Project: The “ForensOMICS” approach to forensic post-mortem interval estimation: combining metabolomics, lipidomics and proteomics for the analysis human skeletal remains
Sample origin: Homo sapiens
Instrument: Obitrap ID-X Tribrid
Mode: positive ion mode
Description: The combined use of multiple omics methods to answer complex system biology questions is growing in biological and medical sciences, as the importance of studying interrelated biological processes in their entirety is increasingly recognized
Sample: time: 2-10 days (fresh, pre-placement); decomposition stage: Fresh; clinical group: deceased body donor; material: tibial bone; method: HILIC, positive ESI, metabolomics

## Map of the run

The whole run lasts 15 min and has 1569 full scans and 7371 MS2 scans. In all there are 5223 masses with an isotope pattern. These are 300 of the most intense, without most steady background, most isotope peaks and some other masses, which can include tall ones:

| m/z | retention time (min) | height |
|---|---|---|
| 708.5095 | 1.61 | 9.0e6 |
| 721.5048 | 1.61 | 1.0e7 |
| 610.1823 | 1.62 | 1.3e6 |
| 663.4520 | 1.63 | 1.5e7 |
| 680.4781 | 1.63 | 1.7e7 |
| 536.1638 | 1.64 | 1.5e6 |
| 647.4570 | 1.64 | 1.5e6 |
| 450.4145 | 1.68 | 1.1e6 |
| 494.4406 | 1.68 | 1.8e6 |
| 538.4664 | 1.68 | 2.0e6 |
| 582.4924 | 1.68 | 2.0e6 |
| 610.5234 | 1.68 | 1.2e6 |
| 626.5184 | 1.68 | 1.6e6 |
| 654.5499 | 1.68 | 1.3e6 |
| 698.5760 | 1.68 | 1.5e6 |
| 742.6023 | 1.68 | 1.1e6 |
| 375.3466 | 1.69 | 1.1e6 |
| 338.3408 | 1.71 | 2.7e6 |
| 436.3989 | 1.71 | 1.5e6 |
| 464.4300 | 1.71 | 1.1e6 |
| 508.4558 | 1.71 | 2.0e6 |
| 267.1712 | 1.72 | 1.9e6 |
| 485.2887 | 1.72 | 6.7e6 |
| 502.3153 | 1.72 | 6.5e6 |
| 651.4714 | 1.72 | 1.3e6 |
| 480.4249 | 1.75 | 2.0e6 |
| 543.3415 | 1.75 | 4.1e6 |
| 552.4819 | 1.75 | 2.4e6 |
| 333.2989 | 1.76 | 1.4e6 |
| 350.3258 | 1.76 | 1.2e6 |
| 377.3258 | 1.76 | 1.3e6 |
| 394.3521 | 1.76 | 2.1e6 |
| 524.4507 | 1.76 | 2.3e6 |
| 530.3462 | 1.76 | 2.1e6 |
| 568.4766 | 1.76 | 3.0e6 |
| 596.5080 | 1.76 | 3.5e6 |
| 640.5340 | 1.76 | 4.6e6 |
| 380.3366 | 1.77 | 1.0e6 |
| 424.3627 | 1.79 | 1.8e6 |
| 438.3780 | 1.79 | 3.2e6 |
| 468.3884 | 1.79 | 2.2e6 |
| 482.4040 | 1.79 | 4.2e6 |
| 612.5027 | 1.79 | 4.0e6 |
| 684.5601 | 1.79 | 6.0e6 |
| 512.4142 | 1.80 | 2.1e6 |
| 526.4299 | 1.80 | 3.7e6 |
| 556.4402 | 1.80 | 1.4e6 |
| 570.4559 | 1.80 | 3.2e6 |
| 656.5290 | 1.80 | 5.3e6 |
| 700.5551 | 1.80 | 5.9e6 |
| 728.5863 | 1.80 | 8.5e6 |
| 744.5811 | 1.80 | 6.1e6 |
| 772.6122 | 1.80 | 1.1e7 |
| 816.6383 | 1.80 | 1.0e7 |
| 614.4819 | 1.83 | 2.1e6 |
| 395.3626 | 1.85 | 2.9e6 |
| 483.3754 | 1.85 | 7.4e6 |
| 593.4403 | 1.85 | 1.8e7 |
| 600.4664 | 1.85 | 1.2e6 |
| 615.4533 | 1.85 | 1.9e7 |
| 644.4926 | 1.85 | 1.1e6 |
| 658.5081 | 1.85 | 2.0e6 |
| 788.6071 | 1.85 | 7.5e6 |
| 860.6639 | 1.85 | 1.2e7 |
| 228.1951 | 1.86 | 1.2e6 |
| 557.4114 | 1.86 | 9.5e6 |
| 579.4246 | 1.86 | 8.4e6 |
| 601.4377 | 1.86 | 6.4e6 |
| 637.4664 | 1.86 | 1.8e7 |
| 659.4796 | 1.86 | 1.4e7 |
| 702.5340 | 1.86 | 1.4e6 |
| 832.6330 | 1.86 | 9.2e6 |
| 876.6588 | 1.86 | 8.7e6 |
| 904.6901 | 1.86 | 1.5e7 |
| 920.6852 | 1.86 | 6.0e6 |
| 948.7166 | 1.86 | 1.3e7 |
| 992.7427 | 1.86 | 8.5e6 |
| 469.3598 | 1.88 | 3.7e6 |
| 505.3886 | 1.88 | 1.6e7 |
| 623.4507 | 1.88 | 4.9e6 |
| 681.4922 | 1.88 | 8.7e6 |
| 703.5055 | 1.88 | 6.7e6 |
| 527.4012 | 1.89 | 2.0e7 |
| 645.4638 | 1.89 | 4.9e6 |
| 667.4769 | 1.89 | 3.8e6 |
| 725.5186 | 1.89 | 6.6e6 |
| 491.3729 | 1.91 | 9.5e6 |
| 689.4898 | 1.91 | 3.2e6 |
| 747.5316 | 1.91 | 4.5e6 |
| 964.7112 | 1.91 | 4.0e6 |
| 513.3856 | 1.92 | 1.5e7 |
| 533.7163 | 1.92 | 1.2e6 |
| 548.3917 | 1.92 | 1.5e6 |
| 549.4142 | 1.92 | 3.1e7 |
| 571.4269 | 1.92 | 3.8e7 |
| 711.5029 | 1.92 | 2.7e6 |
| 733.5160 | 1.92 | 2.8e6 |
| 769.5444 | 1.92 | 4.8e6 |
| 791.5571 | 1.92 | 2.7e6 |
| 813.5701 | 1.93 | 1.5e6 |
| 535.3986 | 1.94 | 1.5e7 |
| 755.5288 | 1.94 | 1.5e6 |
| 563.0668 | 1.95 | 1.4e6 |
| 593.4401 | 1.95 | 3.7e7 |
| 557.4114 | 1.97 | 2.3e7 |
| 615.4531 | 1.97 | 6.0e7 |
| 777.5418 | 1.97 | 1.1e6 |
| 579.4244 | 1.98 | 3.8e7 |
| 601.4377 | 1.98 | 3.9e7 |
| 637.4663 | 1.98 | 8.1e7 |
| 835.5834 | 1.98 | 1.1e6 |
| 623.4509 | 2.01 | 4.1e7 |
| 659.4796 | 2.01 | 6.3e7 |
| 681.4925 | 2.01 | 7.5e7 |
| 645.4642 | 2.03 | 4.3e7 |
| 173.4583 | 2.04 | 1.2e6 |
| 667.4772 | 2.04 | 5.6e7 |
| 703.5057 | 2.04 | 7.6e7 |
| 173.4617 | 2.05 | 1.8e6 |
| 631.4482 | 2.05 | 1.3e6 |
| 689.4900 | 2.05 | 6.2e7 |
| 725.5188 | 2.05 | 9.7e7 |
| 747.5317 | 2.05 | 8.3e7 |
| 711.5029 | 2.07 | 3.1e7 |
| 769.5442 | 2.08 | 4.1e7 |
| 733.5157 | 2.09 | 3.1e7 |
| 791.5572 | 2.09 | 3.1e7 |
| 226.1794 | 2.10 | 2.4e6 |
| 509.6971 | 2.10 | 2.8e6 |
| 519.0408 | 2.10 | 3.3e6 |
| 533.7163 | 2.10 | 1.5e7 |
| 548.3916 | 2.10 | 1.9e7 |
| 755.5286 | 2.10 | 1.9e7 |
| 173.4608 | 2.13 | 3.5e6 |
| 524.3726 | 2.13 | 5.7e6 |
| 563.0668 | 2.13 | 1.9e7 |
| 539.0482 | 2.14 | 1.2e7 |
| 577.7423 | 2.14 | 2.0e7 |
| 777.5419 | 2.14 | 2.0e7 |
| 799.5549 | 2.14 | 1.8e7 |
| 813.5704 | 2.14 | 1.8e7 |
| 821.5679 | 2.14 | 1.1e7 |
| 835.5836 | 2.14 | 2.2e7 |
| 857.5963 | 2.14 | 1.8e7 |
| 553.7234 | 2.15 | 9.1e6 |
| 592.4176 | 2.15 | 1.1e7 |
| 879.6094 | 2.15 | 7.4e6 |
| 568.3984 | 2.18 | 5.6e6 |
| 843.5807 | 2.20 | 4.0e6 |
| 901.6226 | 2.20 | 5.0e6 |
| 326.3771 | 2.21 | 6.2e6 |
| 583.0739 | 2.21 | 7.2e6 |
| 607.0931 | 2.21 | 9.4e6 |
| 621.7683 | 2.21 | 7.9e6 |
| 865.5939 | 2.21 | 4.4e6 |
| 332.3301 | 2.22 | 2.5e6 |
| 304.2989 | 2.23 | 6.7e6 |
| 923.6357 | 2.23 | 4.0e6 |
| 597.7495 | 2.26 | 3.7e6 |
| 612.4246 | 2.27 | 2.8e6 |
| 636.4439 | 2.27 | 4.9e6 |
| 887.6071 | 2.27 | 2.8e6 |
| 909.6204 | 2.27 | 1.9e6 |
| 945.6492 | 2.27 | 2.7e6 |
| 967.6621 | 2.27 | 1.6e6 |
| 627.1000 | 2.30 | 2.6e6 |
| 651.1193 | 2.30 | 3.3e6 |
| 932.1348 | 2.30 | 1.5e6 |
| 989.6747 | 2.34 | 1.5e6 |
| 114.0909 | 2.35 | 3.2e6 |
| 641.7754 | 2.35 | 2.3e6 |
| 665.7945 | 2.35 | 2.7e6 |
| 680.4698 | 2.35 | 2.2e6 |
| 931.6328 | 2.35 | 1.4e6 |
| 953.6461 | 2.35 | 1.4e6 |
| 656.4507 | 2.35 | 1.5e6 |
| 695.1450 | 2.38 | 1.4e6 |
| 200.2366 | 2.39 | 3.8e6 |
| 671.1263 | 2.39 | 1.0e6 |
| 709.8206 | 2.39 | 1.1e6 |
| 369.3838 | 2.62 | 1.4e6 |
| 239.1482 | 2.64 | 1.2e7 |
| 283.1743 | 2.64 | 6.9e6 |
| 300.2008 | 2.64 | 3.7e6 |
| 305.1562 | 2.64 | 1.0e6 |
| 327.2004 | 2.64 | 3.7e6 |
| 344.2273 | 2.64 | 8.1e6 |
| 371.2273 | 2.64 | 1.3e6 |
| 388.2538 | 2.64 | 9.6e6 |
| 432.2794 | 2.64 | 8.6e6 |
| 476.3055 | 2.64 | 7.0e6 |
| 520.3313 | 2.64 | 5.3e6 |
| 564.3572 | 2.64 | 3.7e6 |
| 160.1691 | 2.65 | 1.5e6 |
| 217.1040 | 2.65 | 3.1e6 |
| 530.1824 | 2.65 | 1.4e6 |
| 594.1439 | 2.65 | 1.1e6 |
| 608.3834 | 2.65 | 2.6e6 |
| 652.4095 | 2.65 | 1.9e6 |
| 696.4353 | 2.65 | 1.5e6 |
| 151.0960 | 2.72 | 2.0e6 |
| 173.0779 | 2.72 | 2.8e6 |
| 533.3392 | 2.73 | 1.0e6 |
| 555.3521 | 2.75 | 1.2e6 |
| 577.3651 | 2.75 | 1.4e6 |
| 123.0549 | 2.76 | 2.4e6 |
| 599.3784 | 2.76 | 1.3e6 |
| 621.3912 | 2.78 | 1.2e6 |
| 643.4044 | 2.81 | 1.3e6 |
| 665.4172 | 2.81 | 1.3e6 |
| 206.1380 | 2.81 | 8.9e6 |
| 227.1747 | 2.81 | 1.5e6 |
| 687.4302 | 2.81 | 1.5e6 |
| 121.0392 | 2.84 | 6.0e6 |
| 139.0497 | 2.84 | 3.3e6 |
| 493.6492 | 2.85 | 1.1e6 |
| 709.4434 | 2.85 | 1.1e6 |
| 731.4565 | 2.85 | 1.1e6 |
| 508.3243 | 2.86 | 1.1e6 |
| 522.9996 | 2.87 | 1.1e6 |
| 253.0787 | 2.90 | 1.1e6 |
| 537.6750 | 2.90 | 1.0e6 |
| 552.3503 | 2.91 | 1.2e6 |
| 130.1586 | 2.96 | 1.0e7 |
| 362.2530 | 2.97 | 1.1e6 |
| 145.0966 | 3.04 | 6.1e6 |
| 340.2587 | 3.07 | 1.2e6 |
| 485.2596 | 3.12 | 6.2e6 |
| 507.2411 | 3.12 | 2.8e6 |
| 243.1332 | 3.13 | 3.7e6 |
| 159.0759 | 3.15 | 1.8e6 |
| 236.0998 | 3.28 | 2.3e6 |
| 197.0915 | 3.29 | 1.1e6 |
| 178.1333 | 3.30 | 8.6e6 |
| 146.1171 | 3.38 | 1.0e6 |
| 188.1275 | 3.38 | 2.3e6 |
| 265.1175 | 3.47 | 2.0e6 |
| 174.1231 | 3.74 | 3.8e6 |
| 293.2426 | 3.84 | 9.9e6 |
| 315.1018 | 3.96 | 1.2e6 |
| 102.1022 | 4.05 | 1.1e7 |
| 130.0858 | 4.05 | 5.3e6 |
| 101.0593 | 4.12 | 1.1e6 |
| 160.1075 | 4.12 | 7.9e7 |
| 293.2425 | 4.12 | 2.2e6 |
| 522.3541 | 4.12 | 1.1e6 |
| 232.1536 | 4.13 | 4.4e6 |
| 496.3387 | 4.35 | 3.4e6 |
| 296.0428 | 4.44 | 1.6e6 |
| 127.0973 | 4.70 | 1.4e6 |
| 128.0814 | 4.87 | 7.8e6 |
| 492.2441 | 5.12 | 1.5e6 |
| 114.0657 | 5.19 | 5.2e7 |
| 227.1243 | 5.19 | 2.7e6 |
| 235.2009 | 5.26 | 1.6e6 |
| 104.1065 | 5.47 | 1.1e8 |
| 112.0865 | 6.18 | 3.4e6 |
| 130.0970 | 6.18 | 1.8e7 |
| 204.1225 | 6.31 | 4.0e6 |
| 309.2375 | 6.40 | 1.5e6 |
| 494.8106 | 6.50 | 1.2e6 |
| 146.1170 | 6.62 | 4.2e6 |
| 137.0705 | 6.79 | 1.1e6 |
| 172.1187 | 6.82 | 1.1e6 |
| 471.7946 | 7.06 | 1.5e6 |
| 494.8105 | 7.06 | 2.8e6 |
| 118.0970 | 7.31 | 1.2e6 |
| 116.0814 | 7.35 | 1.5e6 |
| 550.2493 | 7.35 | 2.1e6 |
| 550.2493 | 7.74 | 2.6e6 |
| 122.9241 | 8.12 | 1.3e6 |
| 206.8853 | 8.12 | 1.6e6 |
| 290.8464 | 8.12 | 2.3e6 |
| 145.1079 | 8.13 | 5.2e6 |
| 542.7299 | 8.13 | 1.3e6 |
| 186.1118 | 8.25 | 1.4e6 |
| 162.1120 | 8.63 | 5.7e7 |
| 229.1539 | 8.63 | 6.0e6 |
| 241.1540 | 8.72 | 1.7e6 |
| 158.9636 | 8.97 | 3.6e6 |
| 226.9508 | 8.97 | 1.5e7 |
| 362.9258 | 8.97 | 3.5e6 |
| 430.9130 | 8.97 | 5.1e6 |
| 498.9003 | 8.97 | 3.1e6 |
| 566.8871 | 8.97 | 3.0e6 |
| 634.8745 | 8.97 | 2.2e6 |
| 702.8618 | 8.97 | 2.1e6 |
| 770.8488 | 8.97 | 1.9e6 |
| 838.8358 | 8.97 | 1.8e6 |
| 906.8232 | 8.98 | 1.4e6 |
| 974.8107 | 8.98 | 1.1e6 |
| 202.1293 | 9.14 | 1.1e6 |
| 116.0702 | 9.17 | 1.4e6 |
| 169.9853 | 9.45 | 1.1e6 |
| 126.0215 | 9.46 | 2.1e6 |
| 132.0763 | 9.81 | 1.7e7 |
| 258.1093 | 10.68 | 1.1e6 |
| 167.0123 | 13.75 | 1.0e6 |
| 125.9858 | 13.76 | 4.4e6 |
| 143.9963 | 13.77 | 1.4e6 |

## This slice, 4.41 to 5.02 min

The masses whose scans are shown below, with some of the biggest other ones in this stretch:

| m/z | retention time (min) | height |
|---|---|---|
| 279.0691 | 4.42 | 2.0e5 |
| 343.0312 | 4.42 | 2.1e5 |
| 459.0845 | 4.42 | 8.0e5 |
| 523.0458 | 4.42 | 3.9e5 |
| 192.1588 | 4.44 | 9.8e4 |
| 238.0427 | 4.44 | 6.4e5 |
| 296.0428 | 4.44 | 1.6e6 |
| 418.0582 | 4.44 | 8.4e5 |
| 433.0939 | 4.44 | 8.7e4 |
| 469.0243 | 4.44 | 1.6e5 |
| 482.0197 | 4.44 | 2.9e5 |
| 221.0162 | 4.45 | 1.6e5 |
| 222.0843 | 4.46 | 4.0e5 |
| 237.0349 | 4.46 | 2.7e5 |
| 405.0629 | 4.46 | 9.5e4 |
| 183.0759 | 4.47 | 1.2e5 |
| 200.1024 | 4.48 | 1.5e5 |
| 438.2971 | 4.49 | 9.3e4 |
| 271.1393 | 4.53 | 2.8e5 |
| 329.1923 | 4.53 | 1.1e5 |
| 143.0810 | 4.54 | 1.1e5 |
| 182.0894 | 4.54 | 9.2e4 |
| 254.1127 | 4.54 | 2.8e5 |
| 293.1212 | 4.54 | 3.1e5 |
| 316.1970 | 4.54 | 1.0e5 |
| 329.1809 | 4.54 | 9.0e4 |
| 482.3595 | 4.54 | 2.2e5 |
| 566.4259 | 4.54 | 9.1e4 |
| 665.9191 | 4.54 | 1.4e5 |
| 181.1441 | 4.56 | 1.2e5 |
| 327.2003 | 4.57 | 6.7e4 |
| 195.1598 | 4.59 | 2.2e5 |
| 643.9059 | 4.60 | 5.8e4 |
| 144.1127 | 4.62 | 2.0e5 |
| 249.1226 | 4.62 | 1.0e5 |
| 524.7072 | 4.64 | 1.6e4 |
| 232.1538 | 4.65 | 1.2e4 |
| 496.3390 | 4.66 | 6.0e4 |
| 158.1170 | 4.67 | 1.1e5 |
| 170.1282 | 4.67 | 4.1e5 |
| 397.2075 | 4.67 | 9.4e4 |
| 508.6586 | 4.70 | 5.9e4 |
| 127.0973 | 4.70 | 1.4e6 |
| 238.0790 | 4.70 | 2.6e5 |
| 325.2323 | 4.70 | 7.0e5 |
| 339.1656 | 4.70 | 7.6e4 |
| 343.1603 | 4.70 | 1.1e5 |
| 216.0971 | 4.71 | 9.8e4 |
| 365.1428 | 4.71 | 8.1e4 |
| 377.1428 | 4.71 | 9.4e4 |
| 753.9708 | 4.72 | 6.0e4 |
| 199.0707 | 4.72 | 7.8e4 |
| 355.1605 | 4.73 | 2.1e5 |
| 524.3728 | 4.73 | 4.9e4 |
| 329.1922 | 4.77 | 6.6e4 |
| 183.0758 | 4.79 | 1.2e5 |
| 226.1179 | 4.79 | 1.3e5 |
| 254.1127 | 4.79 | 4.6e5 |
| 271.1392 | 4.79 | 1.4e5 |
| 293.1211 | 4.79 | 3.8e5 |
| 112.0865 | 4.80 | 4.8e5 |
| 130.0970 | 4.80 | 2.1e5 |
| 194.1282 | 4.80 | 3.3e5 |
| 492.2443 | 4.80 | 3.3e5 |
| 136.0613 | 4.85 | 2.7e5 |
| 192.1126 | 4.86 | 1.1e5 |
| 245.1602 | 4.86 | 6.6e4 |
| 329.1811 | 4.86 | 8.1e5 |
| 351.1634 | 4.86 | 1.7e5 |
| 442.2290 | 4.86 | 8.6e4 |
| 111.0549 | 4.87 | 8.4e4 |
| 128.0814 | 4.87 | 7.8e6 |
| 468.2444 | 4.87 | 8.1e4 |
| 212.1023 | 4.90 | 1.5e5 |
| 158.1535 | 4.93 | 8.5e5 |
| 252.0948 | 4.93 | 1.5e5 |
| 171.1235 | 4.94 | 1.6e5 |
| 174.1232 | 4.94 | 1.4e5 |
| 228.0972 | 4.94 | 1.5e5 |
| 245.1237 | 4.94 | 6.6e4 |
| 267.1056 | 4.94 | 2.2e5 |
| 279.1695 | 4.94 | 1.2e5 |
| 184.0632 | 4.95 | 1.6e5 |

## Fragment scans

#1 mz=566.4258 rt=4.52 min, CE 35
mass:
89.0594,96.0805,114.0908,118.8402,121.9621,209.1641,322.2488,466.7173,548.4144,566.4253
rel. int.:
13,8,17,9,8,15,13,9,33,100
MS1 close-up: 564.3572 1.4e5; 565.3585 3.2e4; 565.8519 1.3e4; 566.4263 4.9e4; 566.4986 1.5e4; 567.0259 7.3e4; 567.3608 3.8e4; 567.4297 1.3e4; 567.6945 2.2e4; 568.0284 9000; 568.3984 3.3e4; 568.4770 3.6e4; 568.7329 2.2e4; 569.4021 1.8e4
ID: Mass differences fit H2O to 548.4144. Formula: undetermined. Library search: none. The spectrum may be mixed.

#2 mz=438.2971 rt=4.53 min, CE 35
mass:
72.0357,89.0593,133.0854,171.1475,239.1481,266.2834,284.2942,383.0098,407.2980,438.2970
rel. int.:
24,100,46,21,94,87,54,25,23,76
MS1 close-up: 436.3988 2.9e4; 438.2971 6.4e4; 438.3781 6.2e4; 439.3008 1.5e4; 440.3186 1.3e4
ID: Likely the lipid LPE O-16:1 (C21H44NO6P, [M+H]+).
Annotated peaks: 266.2834 = C18H36N+ | 284.2942 = C18H38NO+ | 438.2970 = precursor

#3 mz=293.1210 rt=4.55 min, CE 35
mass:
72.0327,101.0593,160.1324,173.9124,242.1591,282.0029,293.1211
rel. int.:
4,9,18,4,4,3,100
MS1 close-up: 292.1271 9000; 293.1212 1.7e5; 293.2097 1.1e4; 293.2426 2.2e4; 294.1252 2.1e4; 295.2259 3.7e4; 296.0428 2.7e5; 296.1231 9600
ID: Best ion formula, uncertain: C11H18N4NaO4+. This scan alone may not settle the call.
Annotated peaks: 101.0593 = C5H9O2+ | 160.1324 = C8H18NO2+ | 293.1211 = precursor

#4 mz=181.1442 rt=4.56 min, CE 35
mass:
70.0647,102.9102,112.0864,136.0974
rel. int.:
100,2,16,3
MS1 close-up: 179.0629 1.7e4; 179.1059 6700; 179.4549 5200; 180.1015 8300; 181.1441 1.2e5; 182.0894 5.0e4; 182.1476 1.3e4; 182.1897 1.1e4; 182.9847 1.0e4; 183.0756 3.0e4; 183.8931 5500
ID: Ion formula C9H17N4+; adduct and structure open.
Annotated peaks: 70.0647 = C4H8N+ | 112.0864 = C5H10N3+

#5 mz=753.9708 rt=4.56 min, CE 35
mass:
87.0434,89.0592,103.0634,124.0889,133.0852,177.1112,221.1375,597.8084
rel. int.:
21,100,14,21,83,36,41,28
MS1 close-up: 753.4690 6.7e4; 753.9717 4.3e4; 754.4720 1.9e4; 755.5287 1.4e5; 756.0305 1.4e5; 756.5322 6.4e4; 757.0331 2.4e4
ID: Formula: undetermined. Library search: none. The spectrum may be mixed.

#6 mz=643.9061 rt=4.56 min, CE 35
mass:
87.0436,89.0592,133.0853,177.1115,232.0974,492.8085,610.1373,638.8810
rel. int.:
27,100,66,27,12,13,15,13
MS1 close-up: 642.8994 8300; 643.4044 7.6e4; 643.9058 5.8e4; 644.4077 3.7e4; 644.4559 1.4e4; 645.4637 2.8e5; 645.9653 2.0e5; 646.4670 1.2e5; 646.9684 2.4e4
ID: Formula: undetermined. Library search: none. The spectrum may be mixed.

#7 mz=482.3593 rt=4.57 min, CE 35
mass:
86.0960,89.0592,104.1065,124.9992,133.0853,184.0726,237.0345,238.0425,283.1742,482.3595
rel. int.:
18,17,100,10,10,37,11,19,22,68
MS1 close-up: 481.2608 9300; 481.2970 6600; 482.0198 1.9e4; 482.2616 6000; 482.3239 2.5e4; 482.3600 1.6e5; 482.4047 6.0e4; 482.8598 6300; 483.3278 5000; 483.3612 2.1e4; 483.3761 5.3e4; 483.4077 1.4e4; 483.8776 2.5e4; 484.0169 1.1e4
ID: A weak lead: LPC O-16:0, C24H52NO6P, [M+H]+. This scan alone may not settle the call.
Annotated peaks: 86.0960 = C5H12N+ | 104.1065 = C5H14NO+ | 124.9992 = C2H6O4P+ | 184.0726 = C5H15NO4P+ | 482.3595 = precursor

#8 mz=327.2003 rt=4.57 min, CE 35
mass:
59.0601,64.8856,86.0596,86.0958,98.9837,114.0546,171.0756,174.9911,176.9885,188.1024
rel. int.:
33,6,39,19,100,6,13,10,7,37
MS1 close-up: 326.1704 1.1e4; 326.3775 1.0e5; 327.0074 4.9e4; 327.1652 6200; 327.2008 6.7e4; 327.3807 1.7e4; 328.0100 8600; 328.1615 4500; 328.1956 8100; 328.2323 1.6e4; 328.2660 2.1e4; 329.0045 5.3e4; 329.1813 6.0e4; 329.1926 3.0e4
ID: Formula: undetermined. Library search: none. The spectrum may be mixed.

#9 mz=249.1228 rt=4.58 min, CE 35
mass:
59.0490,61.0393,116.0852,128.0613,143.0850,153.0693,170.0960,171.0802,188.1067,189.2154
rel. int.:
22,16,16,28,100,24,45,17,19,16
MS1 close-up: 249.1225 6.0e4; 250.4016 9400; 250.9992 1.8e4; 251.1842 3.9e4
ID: C13H17N2O3+; most likely C13H16N2O3 as [M+H]+. No structure assigned.
Annotated peaks: 59.0490 = C3H7O+ | 128.0613 = C10H8+• | 143.0850 = C11H11+ | 153.0693 = C12H9+ | 170.0960 = C12H12N+ | 171.0802 = C12H11O+ | 188.1067 = C12H14NO+

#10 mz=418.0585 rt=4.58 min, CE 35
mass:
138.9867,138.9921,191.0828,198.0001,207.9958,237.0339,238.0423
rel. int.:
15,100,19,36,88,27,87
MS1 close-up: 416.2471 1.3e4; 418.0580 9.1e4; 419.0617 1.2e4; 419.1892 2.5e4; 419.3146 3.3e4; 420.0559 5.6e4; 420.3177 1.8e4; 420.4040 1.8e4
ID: Reads as metal adduct ion.

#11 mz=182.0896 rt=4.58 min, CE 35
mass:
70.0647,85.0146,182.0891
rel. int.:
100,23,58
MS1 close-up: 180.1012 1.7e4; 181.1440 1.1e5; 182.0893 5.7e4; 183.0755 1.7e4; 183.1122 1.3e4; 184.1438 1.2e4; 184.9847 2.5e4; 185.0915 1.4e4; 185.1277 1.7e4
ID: C6H13N3NaO2+; most likely C6H13N3O2 as [M+Na]+. No structure assigned. Another ion of the same compound would help confirm this.
Annotated peaks: 70.0647 = C4H8N+ | 182.0891 = precursor

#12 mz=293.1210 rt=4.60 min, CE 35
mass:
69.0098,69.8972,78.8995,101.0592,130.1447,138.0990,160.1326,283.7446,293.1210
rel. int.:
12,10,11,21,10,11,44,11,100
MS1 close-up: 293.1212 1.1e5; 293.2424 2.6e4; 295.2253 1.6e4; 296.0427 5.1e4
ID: Best ion formula, uncertain: C11H18N4NaO4+. This scan alone may not settle the call.
Annotated peaks: 101.0592 = C5H9O2+ | 138.0990 = C5H13N3Na+ | 160.1326 = C8H18NO2+ | 293.1210 = precursor

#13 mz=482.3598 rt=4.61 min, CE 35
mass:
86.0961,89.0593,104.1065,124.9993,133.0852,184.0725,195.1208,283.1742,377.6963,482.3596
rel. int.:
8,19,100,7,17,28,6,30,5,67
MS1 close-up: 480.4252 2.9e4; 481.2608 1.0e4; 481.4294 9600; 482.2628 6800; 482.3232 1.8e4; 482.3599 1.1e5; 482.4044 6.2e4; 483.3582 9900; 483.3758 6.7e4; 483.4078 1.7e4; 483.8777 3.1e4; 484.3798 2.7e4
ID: C24H53NO6P+; most likely C24H52NO6P as [M+H]+. No structure assigned. Class: Glycerophospholipids.
Annotated peaks: 86.0961 = C5H12N+ | 104.1065 = C5H14NO+ | 124.9993 = C2H6O4P+ | 184.0725 = C5H15NO4P+ | 482.3596 = precursor

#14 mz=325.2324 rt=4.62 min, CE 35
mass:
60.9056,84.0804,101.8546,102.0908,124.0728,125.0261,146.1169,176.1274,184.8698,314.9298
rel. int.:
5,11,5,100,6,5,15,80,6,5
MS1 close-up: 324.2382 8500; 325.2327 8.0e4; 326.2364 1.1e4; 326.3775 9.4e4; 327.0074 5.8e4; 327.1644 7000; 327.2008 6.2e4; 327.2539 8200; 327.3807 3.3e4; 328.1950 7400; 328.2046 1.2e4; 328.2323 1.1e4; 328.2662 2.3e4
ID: Tentative formulas, best first: C14H33N2O6+, score 0.30. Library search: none.

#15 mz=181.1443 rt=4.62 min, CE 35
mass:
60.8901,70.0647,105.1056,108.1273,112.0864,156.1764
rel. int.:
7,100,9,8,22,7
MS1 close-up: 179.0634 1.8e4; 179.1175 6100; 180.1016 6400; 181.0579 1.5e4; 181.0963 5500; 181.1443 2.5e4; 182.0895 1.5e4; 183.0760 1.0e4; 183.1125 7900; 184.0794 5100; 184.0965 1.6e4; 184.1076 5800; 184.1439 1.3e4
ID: C9H17N4+; most likely C9H16N4 as [M+H]+. No structure assigned.
Annotated peaks: 70.0647 = C4H8N+ | 112.0864 = C5H10N3+

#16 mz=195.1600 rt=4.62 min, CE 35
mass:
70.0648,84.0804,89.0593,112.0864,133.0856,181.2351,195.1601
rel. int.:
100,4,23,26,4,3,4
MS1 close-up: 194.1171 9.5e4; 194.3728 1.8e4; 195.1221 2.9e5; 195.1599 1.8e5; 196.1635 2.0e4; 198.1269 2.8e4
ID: Best ion formula, uncertain: C10H19N4+. The spectrum may be mixed.
Annotated peaks: 70.0648 = C4H8N+ | 84.0804 = C5H10N+ | 112.0864 = C5H10N3+ | 195.1601 = precursor

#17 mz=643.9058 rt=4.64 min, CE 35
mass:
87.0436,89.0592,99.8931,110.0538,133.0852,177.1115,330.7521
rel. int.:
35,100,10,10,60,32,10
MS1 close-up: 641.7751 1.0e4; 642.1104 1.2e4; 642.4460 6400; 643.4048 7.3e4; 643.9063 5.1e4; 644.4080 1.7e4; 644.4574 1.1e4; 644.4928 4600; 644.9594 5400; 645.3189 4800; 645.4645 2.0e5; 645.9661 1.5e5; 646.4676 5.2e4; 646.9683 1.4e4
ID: Formula: undetermined. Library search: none. The spectrum may be mixed.

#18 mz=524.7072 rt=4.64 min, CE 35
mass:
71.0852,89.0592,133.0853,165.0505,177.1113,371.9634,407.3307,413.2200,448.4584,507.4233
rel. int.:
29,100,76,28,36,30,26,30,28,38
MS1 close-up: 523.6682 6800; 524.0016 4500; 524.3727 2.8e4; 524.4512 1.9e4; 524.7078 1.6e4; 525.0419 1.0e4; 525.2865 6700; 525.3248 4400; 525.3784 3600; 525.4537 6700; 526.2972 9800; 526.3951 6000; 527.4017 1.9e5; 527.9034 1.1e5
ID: Formula: undetermined. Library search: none. The spectrum may be mixed.

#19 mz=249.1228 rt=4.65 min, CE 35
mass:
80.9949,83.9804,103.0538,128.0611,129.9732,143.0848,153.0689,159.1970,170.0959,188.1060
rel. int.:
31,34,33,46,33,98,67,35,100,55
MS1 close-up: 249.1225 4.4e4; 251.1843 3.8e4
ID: C13H17N2O3+; most likely C13H16N2O3 as [M+H]+. No structure assigned.
Annotated peaks: 103.0538 = C8H7+ | 128.0611 = C10H8+• | 143.0848 = C11H11+ | 153.0689 = C12H9+ | 170.0959 = C12H12N+ | 188.1060 = C12H14NO+

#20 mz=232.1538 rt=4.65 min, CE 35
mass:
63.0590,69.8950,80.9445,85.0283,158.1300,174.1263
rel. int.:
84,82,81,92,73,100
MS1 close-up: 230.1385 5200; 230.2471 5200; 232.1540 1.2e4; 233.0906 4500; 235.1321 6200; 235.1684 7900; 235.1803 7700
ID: Best ion formula, uncertain: C11H22NO4+.

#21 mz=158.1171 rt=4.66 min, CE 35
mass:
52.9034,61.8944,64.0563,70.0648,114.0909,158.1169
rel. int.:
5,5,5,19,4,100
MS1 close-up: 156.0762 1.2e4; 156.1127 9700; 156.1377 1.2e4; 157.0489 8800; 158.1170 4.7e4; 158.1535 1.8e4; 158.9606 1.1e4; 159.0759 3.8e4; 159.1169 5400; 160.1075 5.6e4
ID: Ion formula C8H16NO2+; adduct and structure open.
Annotated peaks: 70.0648 = C4H8N+ | 114.0909 = C6H12NO+ | 158.1169 = precursor

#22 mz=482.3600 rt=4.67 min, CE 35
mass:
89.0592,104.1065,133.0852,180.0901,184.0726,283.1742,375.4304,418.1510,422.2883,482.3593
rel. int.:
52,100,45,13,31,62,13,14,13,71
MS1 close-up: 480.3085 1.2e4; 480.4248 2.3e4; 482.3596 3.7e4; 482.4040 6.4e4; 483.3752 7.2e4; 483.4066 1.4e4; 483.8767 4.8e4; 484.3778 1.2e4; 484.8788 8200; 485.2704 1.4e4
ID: A weak lead: LPC O-16:0, C24H52NO6P, [M+H]+. This scan alone may not settle the call. The spectrum may be mixed.
Annotated peaks: 104.1065 = C5H14NO+ | 184.0726 = C5H15NO4P+ | 482.3593 = precursor

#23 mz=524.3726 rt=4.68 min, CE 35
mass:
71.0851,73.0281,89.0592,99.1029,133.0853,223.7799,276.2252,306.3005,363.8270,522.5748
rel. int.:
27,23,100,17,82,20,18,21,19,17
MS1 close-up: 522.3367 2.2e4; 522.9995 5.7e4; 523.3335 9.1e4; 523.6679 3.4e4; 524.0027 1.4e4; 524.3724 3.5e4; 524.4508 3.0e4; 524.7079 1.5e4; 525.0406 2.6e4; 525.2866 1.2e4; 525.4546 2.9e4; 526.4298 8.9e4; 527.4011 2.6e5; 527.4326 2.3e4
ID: Formula: undetermined. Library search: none. The spectrum may be mixed.

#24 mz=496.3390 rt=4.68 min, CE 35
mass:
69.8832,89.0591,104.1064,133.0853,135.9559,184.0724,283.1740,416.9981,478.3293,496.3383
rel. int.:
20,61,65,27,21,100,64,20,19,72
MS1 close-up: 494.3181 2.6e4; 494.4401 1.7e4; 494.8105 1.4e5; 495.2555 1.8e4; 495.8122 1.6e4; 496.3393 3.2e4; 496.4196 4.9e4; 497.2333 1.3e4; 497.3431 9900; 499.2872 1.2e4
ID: Ion formula C24H51NO7P+; adduct and structure open. The spectrum may be mixed.

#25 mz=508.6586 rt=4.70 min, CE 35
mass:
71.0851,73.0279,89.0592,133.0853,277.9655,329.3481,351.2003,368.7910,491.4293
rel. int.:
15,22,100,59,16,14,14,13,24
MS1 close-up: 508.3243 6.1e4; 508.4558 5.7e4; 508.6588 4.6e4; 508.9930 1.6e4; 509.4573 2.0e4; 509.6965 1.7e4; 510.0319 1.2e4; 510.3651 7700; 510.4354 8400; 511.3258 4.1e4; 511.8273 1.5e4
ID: Formula: undetermined. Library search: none. The spectrum may be mixed.

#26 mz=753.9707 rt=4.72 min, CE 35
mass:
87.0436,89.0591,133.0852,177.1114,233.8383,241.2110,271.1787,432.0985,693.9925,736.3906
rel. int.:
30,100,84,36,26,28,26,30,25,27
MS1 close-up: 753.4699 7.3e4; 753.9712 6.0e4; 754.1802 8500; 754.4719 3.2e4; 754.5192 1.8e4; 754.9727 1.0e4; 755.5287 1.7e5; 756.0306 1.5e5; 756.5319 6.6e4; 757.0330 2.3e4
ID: Formula: undetermined. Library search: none. The spectrum may be mixed.

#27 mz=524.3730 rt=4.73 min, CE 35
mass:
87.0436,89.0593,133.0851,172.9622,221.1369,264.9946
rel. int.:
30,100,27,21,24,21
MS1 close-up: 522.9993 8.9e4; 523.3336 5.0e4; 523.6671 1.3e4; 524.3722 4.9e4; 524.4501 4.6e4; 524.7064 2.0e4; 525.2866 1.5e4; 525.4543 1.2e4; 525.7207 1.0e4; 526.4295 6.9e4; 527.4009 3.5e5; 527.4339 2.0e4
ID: Formula: undetermined. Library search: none. The spectrum may be mixed.

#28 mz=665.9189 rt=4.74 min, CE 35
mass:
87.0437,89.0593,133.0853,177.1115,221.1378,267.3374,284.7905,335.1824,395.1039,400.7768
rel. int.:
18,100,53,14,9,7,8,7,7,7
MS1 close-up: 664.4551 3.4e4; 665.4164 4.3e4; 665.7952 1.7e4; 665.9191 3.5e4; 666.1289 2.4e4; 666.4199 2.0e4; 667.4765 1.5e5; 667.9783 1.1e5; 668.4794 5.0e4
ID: Formula: undetermined. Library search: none. The spectrum may be mixed.

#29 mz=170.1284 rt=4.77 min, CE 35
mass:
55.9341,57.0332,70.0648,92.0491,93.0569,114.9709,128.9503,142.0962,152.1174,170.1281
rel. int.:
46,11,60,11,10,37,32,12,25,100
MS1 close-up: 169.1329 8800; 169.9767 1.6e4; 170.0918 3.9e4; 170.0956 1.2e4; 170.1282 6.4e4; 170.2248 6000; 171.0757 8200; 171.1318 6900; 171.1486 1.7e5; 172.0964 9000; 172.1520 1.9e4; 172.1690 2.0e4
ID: Ion formula C8H16N3O+; adduct and structure open. The spectrum may be mixed.

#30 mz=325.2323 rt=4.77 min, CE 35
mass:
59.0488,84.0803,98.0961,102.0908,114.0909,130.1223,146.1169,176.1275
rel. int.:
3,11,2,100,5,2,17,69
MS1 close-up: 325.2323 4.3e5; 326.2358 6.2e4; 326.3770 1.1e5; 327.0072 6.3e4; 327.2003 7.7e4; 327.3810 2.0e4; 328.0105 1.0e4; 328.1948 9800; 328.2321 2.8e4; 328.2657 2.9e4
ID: Tentative formulas, best first: C14H33N2O6+, score 0.53. Assuming C14H33N2O6+: assigned product ions: 176.1275 C8H18NO3+, 146.1169 C7H16NO2+, 114.0909 C6H12NO+, 102.0908 C5H12NO+, 84.0803 C5H10N+. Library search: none.

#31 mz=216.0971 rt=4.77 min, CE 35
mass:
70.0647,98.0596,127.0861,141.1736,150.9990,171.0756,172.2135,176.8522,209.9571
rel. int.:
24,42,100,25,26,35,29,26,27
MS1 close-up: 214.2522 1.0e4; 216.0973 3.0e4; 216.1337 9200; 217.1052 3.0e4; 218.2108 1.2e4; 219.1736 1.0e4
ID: Best ion formula, uncertain: C8H14N3O4+.
Chance of each structure for C8H13N3O4 [M+H]+: NC(=O)C1CCCN1C(=O)CNC(=O)O (0.14) | (2-carbamoylpyrrolidin-1-yl)-(2-oxoethyl)carbamic acid, NC(=O)C1CCCN1N(CC=O)C(=O)O (0.07) | none of these (0.79)
Annotated peaks: 70.0647 = C4H8N+ | 98.0596 = C5H8NO+ | 127.0861 = C6H11N2O+ | 171.0756 = C7H11N2O3+

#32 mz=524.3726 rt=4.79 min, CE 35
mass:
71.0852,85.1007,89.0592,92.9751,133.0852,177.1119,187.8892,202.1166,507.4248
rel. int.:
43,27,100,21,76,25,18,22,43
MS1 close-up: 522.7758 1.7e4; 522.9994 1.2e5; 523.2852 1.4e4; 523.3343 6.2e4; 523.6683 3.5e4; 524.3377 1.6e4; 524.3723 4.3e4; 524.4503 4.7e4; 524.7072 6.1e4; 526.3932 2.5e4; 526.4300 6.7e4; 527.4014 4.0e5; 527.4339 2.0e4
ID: Formula: undetermined. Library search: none. The spectrum may be mixed.

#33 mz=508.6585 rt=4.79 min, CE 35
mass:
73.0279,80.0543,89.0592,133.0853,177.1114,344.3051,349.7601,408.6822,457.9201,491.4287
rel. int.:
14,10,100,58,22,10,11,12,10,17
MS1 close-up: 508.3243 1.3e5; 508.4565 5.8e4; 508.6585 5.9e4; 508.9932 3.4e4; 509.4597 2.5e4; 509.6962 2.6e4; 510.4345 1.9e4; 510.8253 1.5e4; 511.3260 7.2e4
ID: Formula: undetermined. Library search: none. The spectrum may be mixed.

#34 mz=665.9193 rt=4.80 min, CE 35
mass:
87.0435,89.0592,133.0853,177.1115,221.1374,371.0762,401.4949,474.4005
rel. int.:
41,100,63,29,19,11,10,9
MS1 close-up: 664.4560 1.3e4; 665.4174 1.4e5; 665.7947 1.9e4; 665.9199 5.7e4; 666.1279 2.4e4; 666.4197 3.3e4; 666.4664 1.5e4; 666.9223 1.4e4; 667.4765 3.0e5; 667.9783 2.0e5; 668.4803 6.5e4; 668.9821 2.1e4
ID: Formula: undetermined. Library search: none. The spectrum may be mixed.

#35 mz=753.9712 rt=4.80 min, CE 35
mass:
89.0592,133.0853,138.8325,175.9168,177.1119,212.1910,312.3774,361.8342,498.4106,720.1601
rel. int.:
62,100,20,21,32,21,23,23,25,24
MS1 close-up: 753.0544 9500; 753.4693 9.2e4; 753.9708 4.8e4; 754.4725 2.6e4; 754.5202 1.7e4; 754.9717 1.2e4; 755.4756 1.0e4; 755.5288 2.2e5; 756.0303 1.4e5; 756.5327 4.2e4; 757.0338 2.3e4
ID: Formula: undetermined. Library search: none. The spectrum may be mixed.

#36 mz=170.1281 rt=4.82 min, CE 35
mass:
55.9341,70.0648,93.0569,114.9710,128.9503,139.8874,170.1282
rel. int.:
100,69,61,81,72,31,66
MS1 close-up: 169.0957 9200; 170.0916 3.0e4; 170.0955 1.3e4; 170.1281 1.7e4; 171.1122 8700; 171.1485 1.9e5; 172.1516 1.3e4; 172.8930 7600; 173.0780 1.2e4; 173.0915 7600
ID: Ion formula C8H16N3O+; adduct and structure open. Some main peaks are unassigned, so the spectrum may be mixed. The spectrum may be mixed.

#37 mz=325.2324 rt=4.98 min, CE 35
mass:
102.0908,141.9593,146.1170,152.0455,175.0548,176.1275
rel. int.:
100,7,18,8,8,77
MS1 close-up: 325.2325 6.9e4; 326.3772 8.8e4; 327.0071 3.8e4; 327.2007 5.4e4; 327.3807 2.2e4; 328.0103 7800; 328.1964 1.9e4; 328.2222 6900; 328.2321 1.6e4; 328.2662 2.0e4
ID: Tentative formulas, best first: C14H33N2O6+, score 0.12. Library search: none.

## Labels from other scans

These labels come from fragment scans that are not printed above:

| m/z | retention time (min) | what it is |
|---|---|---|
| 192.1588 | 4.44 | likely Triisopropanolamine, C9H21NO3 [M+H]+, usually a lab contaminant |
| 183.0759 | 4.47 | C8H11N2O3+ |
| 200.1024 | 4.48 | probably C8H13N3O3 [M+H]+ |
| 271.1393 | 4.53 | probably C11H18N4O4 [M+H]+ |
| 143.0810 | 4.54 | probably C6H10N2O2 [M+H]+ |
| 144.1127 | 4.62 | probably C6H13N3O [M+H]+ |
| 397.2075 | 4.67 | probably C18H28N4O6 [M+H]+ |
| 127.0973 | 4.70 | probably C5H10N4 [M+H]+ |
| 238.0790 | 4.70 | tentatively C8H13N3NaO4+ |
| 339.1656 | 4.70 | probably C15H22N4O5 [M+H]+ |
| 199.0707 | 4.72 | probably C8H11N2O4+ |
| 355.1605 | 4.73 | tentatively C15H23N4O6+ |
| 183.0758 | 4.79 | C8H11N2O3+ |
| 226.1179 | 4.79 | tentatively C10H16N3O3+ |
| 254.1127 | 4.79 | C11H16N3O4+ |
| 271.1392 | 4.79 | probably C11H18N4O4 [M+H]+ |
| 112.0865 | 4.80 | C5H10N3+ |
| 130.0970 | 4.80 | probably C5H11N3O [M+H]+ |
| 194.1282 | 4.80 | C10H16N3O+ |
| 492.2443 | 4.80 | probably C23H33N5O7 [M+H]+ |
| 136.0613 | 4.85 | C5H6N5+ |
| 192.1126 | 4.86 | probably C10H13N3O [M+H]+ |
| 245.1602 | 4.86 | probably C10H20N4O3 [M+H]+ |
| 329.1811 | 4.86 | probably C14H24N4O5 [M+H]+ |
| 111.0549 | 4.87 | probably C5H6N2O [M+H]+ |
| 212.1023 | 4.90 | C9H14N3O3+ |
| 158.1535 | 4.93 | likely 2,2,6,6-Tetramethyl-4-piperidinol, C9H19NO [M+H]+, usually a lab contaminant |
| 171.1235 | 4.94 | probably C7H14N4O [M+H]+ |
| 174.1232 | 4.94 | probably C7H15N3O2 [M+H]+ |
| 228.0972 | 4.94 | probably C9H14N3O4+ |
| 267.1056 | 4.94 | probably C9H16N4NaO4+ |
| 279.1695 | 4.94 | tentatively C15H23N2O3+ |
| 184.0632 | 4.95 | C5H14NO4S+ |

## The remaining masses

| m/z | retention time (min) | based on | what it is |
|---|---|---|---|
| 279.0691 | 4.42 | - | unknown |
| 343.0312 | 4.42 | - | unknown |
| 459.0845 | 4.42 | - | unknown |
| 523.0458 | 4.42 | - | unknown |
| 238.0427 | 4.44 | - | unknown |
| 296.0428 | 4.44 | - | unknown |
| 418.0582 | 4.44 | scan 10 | probably a metal adduct ion |
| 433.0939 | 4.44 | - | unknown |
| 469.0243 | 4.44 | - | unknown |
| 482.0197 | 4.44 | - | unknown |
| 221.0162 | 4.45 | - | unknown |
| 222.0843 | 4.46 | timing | probably [M+Na]+ of the molecule that gives 200.1024 (C8H13N3O3) |
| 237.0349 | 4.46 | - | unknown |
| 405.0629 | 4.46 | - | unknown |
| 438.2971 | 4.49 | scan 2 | likely LPE O-16:1, C21H44NO6P [M+H]+ |
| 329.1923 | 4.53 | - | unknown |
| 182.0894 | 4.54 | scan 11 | probably C6H13N3O2 [M+Na]+ |
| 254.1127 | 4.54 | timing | probably [M+H-NH3]+ of the molecule that gives 271.1393 (C11H18N4O4) |
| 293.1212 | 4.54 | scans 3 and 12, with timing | probably [M+Na]+ of the molecule that gives 271.1393 (C11H18N4O4) |
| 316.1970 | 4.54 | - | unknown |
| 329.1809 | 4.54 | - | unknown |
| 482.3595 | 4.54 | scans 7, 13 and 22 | tentatively LPC O-16:0, C24H52NO6P [M+H]+ |
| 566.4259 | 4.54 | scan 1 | unknown |
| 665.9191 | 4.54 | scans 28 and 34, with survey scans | probably an isotope peak of 665.4174 |
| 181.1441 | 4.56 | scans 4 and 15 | probably C9H16N4 [M+H]+ |
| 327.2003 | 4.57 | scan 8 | unknown |
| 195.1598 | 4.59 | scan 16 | tentatively C10H19N4+ (the spectrum may be mixed) |
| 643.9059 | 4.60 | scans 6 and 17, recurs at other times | unknown (perhaps background, or a peak's tail) |
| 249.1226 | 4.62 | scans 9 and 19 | probably C13H16N2O3 [M+H]+ |
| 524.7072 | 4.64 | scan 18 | unknown |
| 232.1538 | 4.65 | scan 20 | tentatively C11H22NO4+ |
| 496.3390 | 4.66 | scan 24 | probably C24H51NO7P+ (the spectrum may be mixed) |
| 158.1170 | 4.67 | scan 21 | C8H16NO2+ |
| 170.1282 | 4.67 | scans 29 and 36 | probably C8H16N3O+ (the spectrum may be mixed) |
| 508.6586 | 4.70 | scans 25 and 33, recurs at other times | unknown (perhaps background, or a peak's tail) |
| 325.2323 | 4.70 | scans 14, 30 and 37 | unknown |
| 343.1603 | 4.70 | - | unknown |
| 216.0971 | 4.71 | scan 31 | tentatively C8H14N3O4+ |
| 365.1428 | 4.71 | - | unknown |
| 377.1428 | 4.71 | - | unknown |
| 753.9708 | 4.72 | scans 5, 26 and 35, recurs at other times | unknown (perhaps background, or a peak's tail) |
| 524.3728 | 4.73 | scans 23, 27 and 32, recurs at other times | unknown (perhaps background, or a peak's tail) |
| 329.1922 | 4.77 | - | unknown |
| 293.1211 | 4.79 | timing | probably [M+Na]+ of the molecule that gives 271.1392 (C11H18N4O4) |
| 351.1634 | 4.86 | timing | probably [M+Na]+ of the molecule that gives 329.1811 (C14H24N4O5) |
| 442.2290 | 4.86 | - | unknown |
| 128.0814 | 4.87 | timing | probably [M+NH4]+ of the molecule that gives 111.0549 (C5H6N2O) |
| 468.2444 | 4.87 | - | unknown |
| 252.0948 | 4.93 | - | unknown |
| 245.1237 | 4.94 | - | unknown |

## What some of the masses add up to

- At 4.48 min, 2 masses probably come from one molecule, C8H13N3O3: 200.1024 [M+H]+ and 222.0843 [M+Na]+.
- At 4.53 min, 3 masses probably come from one molecule, C11H18N4O4: 271.1393 [M+H]+, 293.1212 [M+Na]+ and 254.1127 [M+H-NH3]+.
- At 4.79 min, 2 masses probably come from one molecule, C11H18N4O4: 271.1392 [M+H]+ and 293.1211 [M+Na]+.
- At 4.86 min, 2 masses probably come from one molecule, C14H24N4O5: 329.1811 [M+H]+ and 351.1634 [M+Na]+.
- At 4.87 min, 2 masses probably come from one molecule, C5H6N2O: 111.0549 [M+H]+ and 128.0814 [M+NH4]+.